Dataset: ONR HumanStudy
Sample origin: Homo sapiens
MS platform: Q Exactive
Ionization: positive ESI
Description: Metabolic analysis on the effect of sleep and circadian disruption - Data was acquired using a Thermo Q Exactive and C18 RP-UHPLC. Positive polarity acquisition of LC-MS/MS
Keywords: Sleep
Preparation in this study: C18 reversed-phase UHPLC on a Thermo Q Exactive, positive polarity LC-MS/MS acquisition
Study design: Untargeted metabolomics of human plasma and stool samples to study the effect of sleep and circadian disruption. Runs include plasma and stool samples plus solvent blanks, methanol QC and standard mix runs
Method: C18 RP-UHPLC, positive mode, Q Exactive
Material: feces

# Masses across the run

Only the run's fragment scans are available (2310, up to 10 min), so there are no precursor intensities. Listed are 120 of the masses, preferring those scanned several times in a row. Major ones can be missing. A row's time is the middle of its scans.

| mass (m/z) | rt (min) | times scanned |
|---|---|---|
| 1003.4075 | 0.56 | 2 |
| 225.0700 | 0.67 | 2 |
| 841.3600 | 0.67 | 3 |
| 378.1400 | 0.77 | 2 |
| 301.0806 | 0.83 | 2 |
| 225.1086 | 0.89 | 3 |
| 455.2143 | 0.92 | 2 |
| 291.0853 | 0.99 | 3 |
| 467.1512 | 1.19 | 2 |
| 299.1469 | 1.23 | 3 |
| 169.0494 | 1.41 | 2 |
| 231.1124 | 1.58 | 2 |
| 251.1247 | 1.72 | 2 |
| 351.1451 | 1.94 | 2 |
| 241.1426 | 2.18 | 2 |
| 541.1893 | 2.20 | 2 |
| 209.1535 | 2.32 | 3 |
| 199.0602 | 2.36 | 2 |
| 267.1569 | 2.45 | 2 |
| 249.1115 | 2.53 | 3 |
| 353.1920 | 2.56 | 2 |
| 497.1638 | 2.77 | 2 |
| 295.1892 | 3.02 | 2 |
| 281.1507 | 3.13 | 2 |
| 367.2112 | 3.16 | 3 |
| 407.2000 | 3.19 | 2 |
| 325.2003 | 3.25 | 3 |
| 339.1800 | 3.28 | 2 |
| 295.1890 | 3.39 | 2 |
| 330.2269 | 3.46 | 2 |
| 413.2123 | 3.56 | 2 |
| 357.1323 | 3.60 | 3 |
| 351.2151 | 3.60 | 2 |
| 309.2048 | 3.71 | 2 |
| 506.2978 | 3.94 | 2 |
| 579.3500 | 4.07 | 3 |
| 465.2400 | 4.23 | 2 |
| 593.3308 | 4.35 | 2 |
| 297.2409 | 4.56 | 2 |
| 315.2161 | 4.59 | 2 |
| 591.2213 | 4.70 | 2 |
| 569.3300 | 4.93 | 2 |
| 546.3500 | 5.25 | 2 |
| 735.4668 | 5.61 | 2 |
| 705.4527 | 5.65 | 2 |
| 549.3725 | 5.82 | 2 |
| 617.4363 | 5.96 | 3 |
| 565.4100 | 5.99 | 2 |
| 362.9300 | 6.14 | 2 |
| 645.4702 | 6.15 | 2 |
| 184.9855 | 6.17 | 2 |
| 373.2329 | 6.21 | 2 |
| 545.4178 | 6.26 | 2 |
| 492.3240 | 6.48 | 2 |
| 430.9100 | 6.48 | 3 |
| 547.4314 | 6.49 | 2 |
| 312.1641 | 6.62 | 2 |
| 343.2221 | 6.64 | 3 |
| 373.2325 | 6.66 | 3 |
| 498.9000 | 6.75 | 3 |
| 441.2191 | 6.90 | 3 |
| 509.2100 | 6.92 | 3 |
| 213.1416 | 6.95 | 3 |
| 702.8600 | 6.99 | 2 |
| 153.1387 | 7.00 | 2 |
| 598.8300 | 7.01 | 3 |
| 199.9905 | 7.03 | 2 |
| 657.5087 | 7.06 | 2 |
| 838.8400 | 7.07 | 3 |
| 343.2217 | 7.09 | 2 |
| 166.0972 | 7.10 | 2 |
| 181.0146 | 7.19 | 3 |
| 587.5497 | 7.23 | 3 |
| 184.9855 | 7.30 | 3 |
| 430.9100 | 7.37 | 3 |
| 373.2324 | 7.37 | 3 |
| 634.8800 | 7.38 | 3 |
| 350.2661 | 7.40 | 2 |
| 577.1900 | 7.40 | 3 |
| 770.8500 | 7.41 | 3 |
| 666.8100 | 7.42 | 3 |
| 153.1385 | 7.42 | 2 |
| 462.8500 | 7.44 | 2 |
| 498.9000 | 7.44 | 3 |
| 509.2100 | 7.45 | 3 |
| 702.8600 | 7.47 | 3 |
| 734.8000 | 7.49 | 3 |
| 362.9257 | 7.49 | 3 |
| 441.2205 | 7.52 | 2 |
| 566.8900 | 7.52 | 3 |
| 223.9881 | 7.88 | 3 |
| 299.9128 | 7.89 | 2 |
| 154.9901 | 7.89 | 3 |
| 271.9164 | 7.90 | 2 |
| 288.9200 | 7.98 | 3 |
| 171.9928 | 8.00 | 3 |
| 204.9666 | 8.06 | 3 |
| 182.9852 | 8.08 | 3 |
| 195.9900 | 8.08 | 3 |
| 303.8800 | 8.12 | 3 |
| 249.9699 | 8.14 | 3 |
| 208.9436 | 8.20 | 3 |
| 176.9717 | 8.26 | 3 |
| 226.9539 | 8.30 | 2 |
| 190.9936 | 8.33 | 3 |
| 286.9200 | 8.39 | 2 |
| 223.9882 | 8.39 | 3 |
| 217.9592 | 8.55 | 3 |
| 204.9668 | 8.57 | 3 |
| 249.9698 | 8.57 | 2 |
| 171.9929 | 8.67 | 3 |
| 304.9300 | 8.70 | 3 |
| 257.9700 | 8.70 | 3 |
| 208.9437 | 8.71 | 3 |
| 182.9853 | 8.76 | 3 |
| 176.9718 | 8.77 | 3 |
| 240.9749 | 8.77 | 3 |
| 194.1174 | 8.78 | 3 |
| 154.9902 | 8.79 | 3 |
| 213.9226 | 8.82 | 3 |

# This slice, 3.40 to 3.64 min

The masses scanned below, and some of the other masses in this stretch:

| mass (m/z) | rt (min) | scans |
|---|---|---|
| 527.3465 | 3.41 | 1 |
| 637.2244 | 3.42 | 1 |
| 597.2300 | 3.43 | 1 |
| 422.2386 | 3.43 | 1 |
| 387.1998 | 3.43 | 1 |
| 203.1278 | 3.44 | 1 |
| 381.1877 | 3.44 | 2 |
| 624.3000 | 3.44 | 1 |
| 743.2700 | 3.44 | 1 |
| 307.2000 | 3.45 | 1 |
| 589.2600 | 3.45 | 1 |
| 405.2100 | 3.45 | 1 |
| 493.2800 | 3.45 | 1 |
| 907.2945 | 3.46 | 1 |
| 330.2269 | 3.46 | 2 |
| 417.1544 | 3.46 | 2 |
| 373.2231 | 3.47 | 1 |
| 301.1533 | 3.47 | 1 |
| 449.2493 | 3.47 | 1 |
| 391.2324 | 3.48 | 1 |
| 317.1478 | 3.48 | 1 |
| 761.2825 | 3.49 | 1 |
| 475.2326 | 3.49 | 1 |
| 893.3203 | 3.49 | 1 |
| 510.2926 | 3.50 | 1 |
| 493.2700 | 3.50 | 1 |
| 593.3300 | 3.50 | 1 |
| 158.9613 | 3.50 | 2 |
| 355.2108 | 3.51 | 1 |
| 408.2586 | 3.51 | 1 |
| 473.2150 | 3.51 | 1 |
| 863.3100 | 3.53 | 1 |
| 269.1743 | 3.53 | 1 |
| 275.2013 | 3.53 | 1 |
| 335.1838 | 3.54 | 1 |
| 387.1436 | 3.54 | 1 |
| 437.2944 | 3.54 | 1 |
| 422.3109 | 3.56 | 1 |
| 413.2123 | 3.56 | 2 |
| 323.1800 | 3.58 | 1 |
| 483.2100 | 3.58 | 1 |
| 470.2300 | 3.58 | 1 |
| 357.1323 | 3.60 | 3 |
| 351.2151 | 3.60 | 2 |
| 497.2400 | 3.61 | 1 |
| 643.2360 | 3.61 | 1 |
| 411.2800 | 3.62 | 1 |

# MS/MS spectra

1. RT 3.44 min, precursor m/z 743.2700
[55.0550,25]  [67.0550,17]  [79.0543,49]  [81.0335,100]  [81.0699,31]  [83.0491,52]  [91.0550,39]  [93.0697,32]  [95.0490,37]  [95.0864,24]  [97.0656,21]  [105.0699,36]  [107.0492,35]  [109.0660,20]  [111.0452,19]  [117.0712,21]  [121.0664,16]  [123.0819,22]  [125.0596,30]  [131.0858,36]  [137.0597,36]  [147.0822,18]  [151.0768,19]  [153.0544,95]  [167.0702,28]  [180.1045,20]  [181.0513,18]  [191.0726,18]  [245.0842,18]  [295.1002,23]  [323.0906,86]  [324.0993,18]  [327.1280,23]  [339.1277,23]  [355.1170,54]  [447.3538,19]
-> Ion formula probably C41H43O13+. This ion alone may not settle the call. Estimated probability 0.67.
Fragment ions:
- 55.0550: C4H7+
- 67.0550: C5H7+
- 79.0543: C6H7+
- 81.0335: C5H5O+
- 81.0699: C6H9+
- 83.0491: C5H7O+
- 91.0550: C7H7+
- 93.0697: C7H9+
- 95.0490: C6H7O+
- 95.0864: C7H11+
- 97.0656: C6H9O+
- 105.0699: C8H9+
- 107.0492: C7H7O+
- 125.0596: C7H9O2+
- 131.0858: C10H11+
- 137.0597: C8H9O2+
- 153.0544: C8H9O3+
- 167.0702: C9H11O3+
- 295.1002: C11H19O9+
- 323.0906: C19H15O5+
- 324.0993: C19H16O5+•
- 327.1280: C12H23O10+
- 339.1277: C13H23O10+
- 355.1170: C20H19O6+

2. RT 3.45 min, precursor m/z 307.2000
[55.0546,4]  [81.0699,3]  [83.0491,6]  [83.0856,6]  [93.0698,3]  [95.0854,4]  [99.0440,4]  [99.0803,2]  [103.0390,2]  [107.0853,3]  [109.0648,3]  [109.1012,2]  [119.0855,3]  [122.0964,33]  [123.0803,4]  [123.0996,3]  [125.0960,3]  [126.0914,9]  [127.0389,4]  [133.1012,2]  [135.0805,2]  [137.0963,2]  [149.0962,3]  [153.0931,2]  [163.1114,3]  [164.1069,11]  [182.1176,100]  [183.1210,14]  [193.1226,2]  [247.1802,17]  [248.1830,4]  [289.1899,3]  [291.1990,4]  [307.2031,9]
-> Ion formula probably C17H27N2O3+. Estimated probability 0.51.
Fragment ions:
- 83.0491: C5H7O+
- 83.0856: C6H11+
- 99.0440: C5H7O2+
- 122.0964: C8H12N+
- 123.0803: C8H11O+
- 126.0914: C7H12NO+
- 164.1069: C10H14NO+
- 182.1176: C10H16NO2+
- 247.1802: C15H23N2O+ loss of C2H4O2
- 307.2031: C17H27N2O3+ (precursor)

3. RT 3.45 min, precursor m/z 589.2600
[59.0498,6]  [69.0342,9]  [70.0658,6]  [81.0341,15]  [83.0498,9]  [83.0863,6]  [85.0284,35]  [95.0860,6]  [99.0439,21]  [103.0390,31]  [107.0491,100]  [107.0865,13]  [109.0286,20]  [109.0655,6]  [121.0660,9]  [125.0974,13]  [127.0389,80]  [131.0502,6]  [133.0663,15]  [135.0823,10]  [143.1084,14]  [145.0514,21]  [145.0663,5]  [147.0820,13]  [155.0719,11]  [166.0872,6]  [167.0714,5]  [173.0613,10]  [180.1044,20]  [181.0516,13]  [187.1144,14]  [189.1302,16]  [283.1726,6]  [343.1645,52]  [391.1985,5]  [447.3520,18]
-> Ion formula probably C31H41O11+. This scan alone may not settle the call. Estimated probability 0.84.
Fragment ions:
- 59.0498: C3H7O+
- 69.0342: C4H5O+
- 81.0341: C5H5O+
- 83.0498: C5H7O+
- 83.0863: C6H11+
- 85.0284: C4H5O2+
- 95.0860: C7H11+
- 99.0439: C5H7O2+
- 103.0390: C4H7O3+
- 107.0491: C7H7O+
- 107.0865: C8H11+
- 109.0286: C6H5O2+
- 109.0655: C7H9O+
- 127.0389: C6H7O3+
- 131.0502: C9H7O+
- 391.1985: C18H31O9+

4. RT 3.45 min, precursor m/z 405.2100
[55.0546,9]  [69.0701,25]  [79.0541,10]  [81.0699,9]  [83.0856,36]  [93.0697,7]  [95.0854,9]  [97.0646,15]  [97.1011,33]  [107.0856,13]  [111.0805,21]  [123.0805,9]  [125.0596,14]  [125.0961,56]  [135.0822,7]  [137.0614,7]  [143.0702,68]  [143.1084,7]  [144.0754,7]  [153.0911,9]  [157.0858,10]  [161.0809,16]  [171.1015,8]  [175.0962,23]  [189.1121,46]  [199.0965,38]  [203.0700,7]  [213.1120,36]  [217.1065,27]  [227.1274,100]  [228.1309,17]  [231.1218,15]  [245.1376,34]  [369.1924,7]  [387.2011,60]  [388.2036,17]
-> Ion formula probably C19H33O9+.
Fragment ions:
- 55.0546: C4H7+
- 69.0701: C5H9+
- 79.0541: C6H7+
- 81.0699: C6H9+
- 83.0856: C6H11+
- 93.0697: C7H9+
- 95.0854: C7H11+
- 97.0646: C6H9O+
- 97.1011: C7H13+
- 107.0856: C8H11+
- 111.0805: C7H11O+
- 123.0805: C8H11O+
- 125.0596: C7H9O2+
- 143.0702: C7H11O3+
- 153.0911: C9H13O2+
- 157.0858: C8H13O3+
- 161.0809: C7H13O4+
- 171.1015: C9H15O3+
- 175.0962: C8H15O4+
- 189.1121: C9H17O4+
- 199.0965: C10H15O4+
- 203.0700: C12H11O3+
- 213.1120: C11H17O4+
- 217.1065: C10H17O5+
- 227.1274: C12H19O4+
- 231.1218: C11H19O5+
- 245.1376: C12H21O5+
- 369.1924: C19H29O7+ loss of 2 H2O
- 387.2011: C19H31O8+ loss of H2O

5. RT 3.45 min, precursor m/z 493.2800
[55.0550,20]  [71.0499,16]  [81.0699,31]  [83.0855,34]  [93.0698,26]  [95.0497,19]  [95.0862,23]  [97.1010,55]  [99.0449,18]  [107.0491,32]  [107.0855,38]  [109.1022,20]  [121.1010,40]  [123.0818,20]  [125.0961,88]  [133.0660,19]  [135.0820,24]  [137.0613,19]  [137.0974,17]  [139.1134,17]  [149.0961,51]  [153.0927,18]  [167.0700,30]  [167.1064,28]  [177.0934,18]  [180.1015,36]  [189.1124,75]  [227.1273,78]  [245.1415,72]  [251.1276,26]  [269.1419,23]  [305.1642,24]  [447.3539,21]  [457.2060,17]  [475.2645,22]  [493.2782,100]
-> Fragments with one fitting formula: 121.1010 C9H13+, 109.1022 C8H13+, 107.0855 C8H11+, 99.0449 C5H7O2+, 97.1010 C7H13+, 95.0862 C7H11+, 95.0497 C6H7O+, 93.0698 C7H9+, 83.0855 C6H11+, 81.0699 C6H9+, 71.0499 C4H7O+, 55.0550 C4H7+.

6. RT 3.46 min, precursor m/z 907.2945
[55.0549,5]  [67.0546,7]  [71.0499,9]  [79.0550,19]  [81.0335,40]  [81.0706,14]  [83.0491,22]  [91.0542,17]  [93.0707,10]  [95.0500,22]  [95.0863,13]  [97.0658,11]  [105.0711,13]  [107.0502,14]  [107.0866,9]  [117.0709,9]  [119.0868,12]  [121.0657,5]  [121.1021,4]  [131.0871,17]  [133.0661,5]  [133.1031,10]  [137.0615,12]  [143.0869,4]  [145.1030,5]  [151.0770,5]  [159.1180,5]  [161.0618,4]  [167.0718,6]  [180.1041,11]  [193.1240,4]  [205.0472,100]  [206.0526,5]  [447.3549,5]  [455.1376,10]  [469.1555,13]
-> Fragments with one fitting formula: 117.0709 C9H9+, 107.0866 C8H11+, 107.0502 C7H7O+, 97.0658 C6H9O+, 95.0863 C7H11+, 95.0500 C6H7O+, 93.0707 C7H9+, 91.0542 C7H7+, 81.0706 C6H9+, 79.0550 C6H7+, 71.0499 C4H7O+, 67.0546 C5H7+, 55.0549 C4H7+. Commonly read as 91.0542 (benzyl or tropylium), though other structures fit.

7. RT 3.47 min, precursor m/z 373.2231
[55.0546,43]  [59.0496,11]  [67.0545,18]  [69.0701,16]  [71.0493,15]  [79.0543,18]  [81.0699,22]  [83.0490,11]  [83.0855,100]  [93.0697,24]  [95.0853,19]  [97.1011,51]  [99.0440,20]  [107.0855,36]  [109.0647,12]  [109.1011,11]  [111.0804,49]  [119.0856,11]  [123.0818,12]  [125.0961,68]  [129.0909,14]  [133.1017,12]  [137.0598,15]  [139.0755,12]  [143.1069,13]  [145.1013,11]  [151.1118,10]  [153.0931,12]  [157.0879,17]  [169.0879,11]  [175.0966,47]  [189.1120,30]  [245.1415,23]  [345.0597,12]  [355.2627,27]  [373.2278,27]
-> Ion formula probably C19H33O7+. This scan alone may not settle the call. Estimated probability 0.85.
Fragment ions:
- 55.0546: C4H7+
- 59.0496: C3H7O+
- 67.0545: C5H7+
- 69.0701: C5H9+
- 71.0493: C4H7O+
- 79.0543: C6H7+
- 81.0699: C6H9+
- 83.0490: C5H7O+
- 83.0855: C6H11+
- 93.0697: C7H9+
- 95.0853: C7H11+
- 97.1011: C7H13+
- 99.0440: C5H7O2+
- 107.0855: C8H11+
- 109.0647: C7H9O+
- 109.1011: C8H13+
- 111.0804: C7H11O+
- 119.0856: C9H11+
- 129.0909: C7H13O2+
- 133.1017: C10H13+
- 137.0598: C8H9O2+
- 139.0755: C8H11O2+
- 143.1069: C8H15O2+
- 145.1013: C11H13+
- 151.1118: C10H15O+
- 175.0966: C8H15O4+
- 189.1120: C9H17O4+

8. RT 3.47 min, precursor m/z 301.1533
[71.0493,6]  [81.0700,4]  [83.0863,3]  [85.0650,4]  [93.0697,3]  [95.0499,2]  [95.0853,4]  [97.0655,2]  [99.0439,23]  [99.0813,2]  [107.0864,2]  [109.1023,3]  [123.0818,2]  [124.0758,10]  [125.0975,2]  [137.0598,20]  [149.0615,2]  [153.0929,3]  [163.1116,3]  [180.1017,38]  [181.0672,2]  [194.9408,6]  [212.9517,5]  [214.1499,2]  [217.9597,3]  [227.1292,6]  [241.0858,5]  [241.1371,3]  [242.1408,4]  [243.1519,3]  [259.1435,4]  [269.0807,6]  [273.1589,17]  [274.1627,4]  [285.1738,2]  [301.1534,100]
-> Ion formula probably C15H22N2NaO3+. The call may need more than this one scan. Estimated probability 0.55.
Fragment ions:
- 71.0493: C4H7O+
- 81.0700: C6H9+
- 83.0863: C6H11+
- 85.0650: C5H9O+
- 93.0697: C7H9+
- 95.0499: C6H7O+
- 95.0853: C7H11+
- 97.0655: C6H9O+
- 99.0439: C5H7O2+
- 99.0813: C6H11O+
- 107.0864: C8H11+
- 124.0758: C7H10NO+
- 137.0598: C8H9O2+
- 163.1116: C11H15O+
- 180.1017: C10H14NO2+
- 242.1408: C15H18N2O+•
- 259.1435: C15H19N2O2+
- 273.1589: C14H22N2NaO2+ loss of CO
- 301.1534: C15H22N2NaO3+ (precursor)

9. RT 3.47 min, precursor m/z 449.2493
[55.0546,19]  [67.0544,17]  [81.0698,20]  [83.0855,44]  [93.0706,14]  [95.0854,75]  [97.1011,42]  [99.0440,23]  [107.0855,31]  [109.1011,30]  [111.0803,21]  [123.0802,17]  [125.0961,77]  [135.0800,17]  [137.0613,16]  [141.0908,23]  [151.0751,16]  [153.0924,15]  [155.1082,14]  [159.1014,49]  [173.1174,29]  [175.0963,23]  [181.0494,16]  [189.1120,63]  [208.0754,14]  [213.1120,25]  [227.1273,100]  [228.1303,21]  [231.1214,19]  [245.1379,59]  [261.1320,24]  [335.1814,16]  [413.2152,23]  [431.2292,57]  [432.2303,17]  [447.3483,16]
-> Fragments with one fitting formula: 109.1011 C8H13+, 107.0855 C8H11+, 97.1011 C7H13+, 95.0854 C7H11+, 93.0706 C7H9+, 83.0855 C6H11+, 81.0698 C6H9+, 67.0544 C5H7+, 55.0546 C4H7+. Formula candidates: C20H37N2O9+ 0.10.

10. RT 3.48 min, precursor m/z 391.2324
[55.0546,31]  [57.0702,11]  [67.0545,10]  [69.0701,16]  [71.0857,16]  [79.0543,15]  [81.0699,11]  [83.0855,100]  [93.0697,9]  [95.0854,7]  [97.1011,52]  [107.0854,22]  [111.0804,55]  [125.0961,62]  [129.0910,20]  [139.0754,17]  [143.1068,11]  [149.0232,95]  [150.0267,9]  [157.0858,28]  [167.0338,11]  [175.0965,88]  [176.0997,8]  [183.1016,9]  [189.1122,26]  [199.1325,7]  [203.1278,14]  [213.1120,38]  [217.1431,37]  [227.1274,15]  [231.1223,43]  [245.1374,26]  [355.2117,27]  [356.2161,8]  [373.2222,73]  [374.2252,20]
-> Ion formula probably C19H35O8+.
Fragment ions:
- 55.0546: C4H7+
- 57.0702: C4H9+
- 67.0545: C5H7+
- 69.0701: C5H9+
- 71.0857: C5H11+
- 79.0543: C6H7+
- 81.0699: C6H9+
- 83.0855: C6H11+
- 93.0697: C7H9+
- 95.0854: C7H11+
- 97.1011: C7H13+
- 107.0854: C8H11+
- 111.0804: C7H11O+
- 129.0910: C7H13O2+
- 139.0754: C8H11O2+
- 143.1068: C8H15O2+
- 149.0232: C8H5O3+
- 157.0858: C8H13O3+
- 167.0338: C8H7O4+
- 175.0965: C8H15O4+
- 183.1016: C10H15O3+
- 189.1122: C9H17O4+
- 199.1325: C11H19O3+
- 203.1278: C10H19O4+
- 213.1120: C11H17O4+
- 217.1431: C11H21O4+
- 227.1274: C12H19O4+
- 231.1223: C11H19O5+
- 245.1374: C12H21O5+
- 355.2117: C19H31O6+ loss of 2 H2O
- 373.2222: C19H33O7+ loss of H2O

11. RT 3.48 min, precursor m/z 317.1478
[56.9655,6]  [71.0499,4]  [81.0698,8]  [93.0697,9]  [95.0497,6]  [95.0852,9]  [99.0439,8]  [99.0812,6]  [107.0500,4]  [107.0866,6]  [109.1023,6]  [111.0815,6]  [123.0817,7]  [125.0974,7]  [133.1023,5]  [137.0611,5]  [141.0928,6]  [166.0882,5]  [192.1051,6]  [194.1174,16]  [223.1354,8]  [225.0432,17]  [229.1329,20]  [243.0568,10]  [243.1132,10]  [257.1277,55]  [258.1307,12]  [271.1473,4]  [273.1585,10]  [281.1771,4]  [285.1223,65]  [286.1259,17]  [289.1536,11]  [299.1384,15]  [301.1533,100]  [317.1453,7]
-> Likely formula C17H20N2O4 ([M+H]+, ion C17H21N2O4+). Estimated probability 0.91.
Fragment ions:
- 71.0499: C4H7O+
- 81.0698: C6H9+
- 93.0697: C7H9+
- 95.0497: C6H7O+
- 95.0852: C7H11+
- 99.0439: C5H7O2+
- 99.0812: C6H11O+
- 107.0500: C7H7O+
- 107.0866: C8H11+
- 111.0815: C7H11O+
- 194.1174: C11H16NO2+
- 229.1329: C14H17N2O+ loss of C3H4O3
- 243.1132: C14H15N2O2+ loss of C3H6O2
- 257.1277: C15H17N2O2+ loss of C2H4O2
- 273.1585: C16H21N2O2+ loss of CO2
- 285.1223: C16H17N2O3+ loss of CH4O
- 289.1536: C16H21N2O3+ loss of CO
- 299.1384: C17H19N2O3+ loss of H2O

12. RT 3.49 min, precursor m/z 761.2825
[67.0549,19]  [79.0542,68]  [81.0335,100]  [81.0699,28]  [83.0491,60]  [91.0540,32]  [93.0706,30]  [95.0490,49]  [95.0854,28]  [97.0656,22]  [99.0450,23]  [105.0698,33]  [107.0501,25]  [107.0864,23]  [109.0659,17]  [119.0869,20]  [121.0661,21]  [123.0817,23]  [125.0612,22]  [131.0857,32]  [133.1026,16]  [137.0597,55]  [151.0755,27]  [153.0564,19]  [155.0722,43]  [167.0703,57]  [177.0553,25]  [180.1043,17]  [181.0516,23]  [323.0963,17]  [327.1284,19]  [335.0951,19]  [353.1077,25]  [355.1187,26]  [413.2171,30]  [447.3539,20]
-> Ion formula probably C41H45O14+. This scan alone may not settle the call. Estimated probability 0.74.
Fragment ions:
- 67.0549: C5H7+
- 79.0542: C6H7+
- 81.0335: C5H5O+
- 81.0699: C6H9+
- 83.0491: C5H7O+
- 91.0540: C7H7+
- 93.0706: C7H9+
- 95.0490: C6H7O+
- 95.0854: C7H11+
- 97.0656: C6H9O+
- 99.0450: C5H7O2+
- 105.0698: C8H9+
- 107.0501: C7H7O+
- 107.0864: C8H11+
- 109.0659: C7H9O+
- 131.0857: C10H11+
- 137.0597: C8H9O2+
- 151.0755: C9H11O2+
- 167.0703: C9H11O3+
- 177.0553: C10H9O3+
- 323.0963: C12H19O10+
- 327.1284: C12H23O10+
- 335.0951: C13H19O10+
- 353.1077: C13H21O11+
- 355.1187: C20H19O6+
- 413.2171: C21H33O8+

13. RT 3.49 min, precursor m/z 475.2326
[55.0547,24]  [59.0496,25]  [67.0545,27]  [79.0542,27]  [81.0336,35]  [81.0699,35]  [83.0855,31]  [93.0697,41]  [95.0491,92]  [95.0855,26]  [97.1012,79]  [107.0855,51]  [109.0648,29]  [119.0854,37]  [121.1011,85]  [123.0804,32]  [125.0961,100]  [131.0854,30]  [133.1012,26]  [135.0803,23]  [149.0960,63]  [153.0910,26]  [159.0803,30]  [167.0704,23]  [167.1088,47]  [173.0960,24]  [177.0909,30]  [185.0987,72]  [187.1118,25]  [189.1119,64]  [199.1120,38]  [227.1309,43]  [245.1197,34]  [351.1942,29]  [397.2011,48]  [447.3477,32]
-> Likely formula C26H34O8 ([M+H]+, ion C26H35O8+). This scan alone may not settle the call. Estimated probability 0.79.
Fragment ions:
- 55.0547: C4H7+
- 59.0496: C3H7O+
- 67.0545: C5H7+
- 79.0542: C6H7+
- 81.0336: C5H5O+
- 81.0699: C6H9+
- 83.0855: C6H11+
- 93.0697: C7H9+
- 95.0491: C6H7O+
- 95.0855: C7H11+
- 97.1012: C7H13+
- 107.0855: C8H11+
- 109.0648: C7H9O+
- 119.0854: C9H11+
- 121.1011: C9H13+
- 123.0804: C8H11O+
- 131.0854: C10H11+
- 133.1012: C10H13+
- 135.0803: C9H11O+
- 149.0960: C10H13O+
- 153.0910: C9H13O2+
- 159.0803: C11H11O+
- 167.0704: C9H11O3+
- 173.0960: C12H13O+
- 177.0909: C11H13O2+
- 187.1118: C13H15O+
- 189.1119: C9H17O4+
- 199.1120: C14H15O+
- 351.1942: C23H27O3+
- 397.2011: C24H29O5+ loss of C2H6O3

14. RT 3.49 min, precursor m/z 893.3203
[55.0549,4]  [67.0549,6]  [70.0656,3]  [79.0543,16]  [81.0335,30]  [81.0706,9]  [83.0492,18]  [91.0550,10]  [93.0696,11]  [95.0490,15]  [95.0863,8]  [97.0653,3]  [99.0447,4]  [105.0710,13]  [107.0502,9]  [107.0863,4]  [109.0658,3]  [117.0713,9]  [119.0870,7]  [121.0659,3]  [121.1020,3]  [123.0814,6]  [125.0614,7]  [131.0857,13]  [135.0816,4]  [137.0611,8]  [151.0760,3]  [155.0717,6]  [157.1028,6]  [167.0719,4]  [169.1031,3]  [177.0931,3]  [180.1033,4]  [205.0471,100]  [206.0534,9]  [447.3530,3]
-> Fragments with one fitting formula: 131.0857 C10H11+, 123.0814 C8H11O+, 107.0502 C7H7O+, 95.0863 C7H11+, 93.0696 C7H9+, 91.0550 C7H7+, 81.0706 C6H9+, 79.0543 C6H7+, 67.0549 C5H7+.

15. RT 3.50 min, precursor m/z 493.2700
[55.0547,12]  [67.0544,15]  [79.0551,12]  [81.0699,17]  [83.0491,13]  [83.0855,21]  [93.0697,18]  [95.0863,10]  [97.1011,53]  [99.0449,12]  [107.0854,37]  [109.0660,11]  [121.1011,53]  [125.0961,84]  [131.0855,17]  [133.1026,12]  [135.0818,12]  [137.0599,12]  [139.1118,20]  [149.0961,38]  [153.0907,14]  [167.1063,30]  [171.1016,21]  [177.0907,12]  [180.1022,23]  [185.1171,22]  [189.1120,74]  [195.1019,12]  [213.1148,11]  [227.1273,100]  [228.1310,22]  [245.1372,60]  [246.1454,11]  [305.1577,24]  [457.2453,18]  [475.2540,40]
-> Fragments with one fitting formula: 131.0855 C10H11+, 121.1011 C9H13+, 107.0854 C8H11+, 99.0449 C5H7O2+, 97.1011 C7H13+, 95.0863 C7H11+, 93.0697 C7H9+, 83.0855 C6H11+, 81.0699 C6H9+, 79.0551 C6H7+, 67.0544 C5H7+, 55.0547 C4H7+. Formula candidates: C29H37N2O5+ 0.27.

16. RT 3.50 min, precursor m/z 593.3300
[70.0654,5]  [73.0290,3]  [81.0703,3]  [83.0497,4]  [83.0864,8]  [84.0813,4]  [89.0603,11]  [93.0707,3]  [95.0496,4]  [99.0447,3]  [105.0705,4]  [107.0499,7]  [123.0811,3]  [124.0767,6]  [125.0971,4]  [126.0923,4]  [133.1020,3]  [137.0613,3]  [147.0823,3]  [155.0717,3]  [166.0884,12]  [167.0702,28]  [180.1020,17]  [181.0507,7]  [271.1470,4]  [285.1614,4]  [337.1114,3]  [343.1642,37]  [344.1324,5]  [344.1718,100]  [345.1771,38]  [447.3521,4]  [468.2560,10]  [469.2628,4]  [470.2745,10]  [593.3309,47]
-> Ion formula probably C33H45N4O6+. Estimated probability 0.56. Likely class: Tetrapyrroles and derivatives.
Fragment ions:
- 70.0654: C4H8N+
- 83.0497: C5H7O+
- 83.0864: C6H11+
- 95.0496: C6H7O+
- 107.0499: C7H7O+
- 124.0767: C7H10NO+
- 126.0923: C7H12NO+
- 167.0702: C9H11O3+
- 180.1020: C10H14NO2+
- 285.1614: C17H21N2O2+
- 343.1642: C19H23N2O4+
- 344.1718: C19H24N2O4+•
- 468.2560: C31H34NO3+
- 593.3309: C33H45N4O6+ (precursor)
Possible structures for C33H44N4O6 [M+H]+ (probability):
- Urobilinogen, CCC1=C(C)C(Cc2[nH]c(Cc3[nH]c(CC4NC(=O)C(C)=C4CC)c(C)c3CCC(=O)O)c(CCC(=O)O)c2C)NC1=O: 47%
- something else: 53%

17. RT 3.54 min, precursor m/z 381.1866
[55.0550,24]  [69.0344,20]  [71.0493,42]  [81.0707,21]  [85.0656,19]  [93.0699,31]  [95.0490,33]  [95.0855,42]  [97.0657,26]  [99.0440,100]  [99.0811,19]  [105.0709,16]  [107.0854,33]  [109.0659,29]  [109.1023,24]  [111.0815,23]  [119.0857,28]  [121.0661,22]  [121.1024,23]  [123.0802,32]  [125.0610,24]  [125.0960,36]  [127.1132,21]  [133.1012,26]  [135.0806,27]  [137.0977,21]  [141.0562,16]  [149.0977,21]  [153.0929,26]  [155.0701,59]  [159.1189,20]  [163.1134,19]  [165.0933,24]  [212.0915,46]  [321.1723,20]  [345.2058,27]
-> Fragments with one fitting formula: 133.1012 C10H13+, 119.0857 C9H11+, 111.0815 C7H11O+, 107.0854 C8H11+, 105.0709 C8H9+, 99.0811 C6H11O+, 97.0657 C6H9O+, 95.0855 C7H11+, 93.0699 C7H9+, 85.0656 C5H9O+, 81.0707 C6H9+, 69.0344 C4H5O+, 55.0550 C4H7+.

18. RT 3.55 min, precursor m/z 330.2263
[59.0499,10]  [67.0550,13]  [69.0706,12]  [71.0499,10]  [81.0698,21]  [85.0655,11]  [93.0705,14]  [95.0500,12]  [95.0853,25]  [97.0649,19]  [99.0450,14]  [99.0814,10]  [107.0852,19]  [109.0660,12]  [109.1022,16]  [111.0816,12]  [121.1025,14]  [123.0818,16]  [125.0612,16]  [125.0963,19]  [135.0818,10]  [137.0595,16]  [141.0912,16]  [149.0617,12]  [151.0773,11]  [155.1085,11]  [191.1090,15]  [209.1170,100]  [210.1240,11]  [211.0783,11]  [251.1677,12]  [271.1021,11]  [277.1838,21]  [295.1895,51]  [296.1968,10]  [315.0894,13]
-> Likely formula C17H28O5 ([M+NH4]+, ion C17H32NO5+). Estimated probability 0.93.
Fragment ions:
- 59.0499: C3H7O+
- 67.0550: C5H7+
- 69.0706: C5H9+
- 71.0499: C4H7O+
- 81.0698: C6H9+
- 85.0655: C5H9O+
- 93.0705: C7H9+
- 95.0500: C6H7O+
- 95.0853: C7H11+
- 97.0649: C6H9O+
- 99.0450: C5H7O2+
- 99.0814: C6H11O+
- 107.0852: C8H11+
- 109.1022: C8H13+
- 137.0595: C8H9O2+
- 141.0912: C8H13O2+
- 210.1240: C12H18O3+•
- 295.1895: C17H27O4+ loss of H2O + NH3
- 296.1968: C17H28O4+•

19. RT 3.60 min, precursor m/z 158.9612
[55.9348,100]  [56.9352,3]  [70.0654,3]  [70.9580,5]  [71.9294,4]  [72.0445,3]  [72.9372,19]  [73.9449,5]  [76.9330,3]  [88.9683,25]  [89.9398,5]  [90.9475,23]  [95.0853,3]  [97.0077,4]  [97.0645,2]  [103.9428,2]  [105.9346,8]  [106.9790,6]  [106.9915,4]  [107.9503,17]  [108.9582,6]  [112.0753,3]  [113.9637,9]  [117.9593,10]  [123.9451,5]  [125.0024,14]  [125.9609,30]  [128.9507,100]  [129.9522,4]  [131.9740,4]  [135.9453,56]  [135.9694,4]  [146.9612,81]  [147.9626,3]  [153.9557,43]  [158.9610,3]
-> Reads as inorganic or metal-containing ion. Estimated probability 0.80.

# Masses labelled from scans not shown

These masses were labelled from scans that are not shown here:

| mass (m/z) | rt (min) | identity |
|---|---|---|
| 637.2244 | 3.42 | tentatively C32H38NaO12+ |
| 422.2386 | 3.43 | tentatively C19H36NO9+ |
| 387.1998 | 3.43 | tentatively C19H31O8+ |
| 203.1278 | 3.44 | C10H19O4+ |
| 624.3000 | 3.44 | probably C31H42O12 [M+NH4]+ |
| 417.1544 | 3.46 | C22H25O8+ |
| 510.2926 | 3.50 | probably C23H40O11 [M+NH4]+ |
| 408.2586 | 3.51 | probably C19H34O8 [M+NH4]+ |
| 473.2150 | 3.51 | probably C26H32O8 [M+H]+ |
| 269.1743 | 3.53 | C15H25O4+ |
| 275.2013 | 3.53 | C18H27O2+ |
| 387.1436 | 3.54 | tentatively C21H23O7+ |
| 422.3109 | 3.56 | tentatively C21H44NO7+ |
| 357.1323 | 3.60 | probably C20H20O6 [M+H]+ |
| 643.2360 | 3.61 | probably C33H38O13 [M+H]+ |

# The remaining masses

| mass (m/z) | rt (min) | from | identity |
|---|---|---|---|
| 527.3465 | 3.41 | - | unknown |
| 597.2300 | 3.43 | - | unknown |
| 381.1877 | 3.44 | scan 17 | unknown |
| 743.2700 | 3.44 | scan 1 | tentatively C41H43O13+ |
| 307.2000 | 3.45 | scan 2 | tentatively C17H27N2O3+ |
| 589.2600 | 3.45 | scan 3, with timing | probably [M+H-H2O]+ of the molecule that gives 624.3000 (C31H42O12) |
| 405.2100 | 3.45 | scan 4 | tentatively C19H33O9+ |
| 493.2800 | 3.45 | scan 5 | unknown |
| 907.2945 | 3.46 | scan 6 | unknown |
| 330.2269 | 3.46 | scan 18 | probably C17H28O5 [M+NH4]+ |
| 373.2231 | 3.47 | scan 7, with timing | probably [M+H-H2O]+ of the molecule that gives 408.2586 (C19H34O8) |
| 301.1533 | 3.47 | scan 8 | tentatively C15H22N2NaO3+ |
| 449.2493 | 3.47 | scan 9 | unknown |
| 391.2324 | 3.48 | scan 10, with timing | probably [M+H]+ of the molecule that gives 408.2586 (C19H34O8) |
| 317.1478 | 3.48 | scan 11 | probably C17H20N2O4 [M+H]+ |
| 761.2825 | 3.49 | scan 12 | tentatively C41H45O14+ |
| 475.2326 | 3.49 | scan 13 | probably C26H34O8 [M+H]+ |
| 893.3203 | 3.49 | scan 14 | unknown |
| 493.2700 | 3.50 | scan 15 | unknown |
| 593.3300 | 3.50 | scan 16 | tentatively C33H45N4O6+ |
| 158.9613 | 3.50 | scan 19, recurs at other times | probably an inorganic or metal-containing ion (perhaps background, or a peak's tail) |
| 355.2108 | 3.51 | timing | probably [M+H-2H2O]+ of the molecule that gives 408.2586 (C19H34O8) |
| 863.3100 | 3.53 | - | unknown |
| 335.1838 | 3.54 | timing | probably [M+Na]+ of the molecule that gives 330.2269 (C17H28O5) |
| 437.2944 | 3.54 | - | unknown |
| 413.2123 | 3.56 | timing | probably [M+Na]+ of the molecule that gives 408.2586 (C19H34O8) |
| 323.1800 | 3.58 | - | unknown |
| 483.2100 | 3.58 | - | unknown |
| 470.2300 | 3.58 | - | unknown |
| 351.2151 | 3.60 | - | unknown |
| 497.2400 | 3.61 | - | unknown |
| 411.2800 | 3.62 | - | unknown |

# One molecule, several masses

- At 3.44 min, 2 masses probably come from one molecule, C31H42O12: 624.3000 [M+NH4]+ and 589.2600 [M+H-H2O]+.
- At 3.46 min, 2 masses probably come from one molecule, C17H28O5: 330.2269 [M+NH4]+ and 335.1838 [M+Na]+.
- At 3.51 min, 5 masses probably come from one molecule, C19H34O8: 408.2586 [M+NH4]+, 391.2324 [M+H]+, 413.2123 [M+Na]+, 373.2231 [M+H-H2O]+ and 355.2108 [M+H-2H2O]+.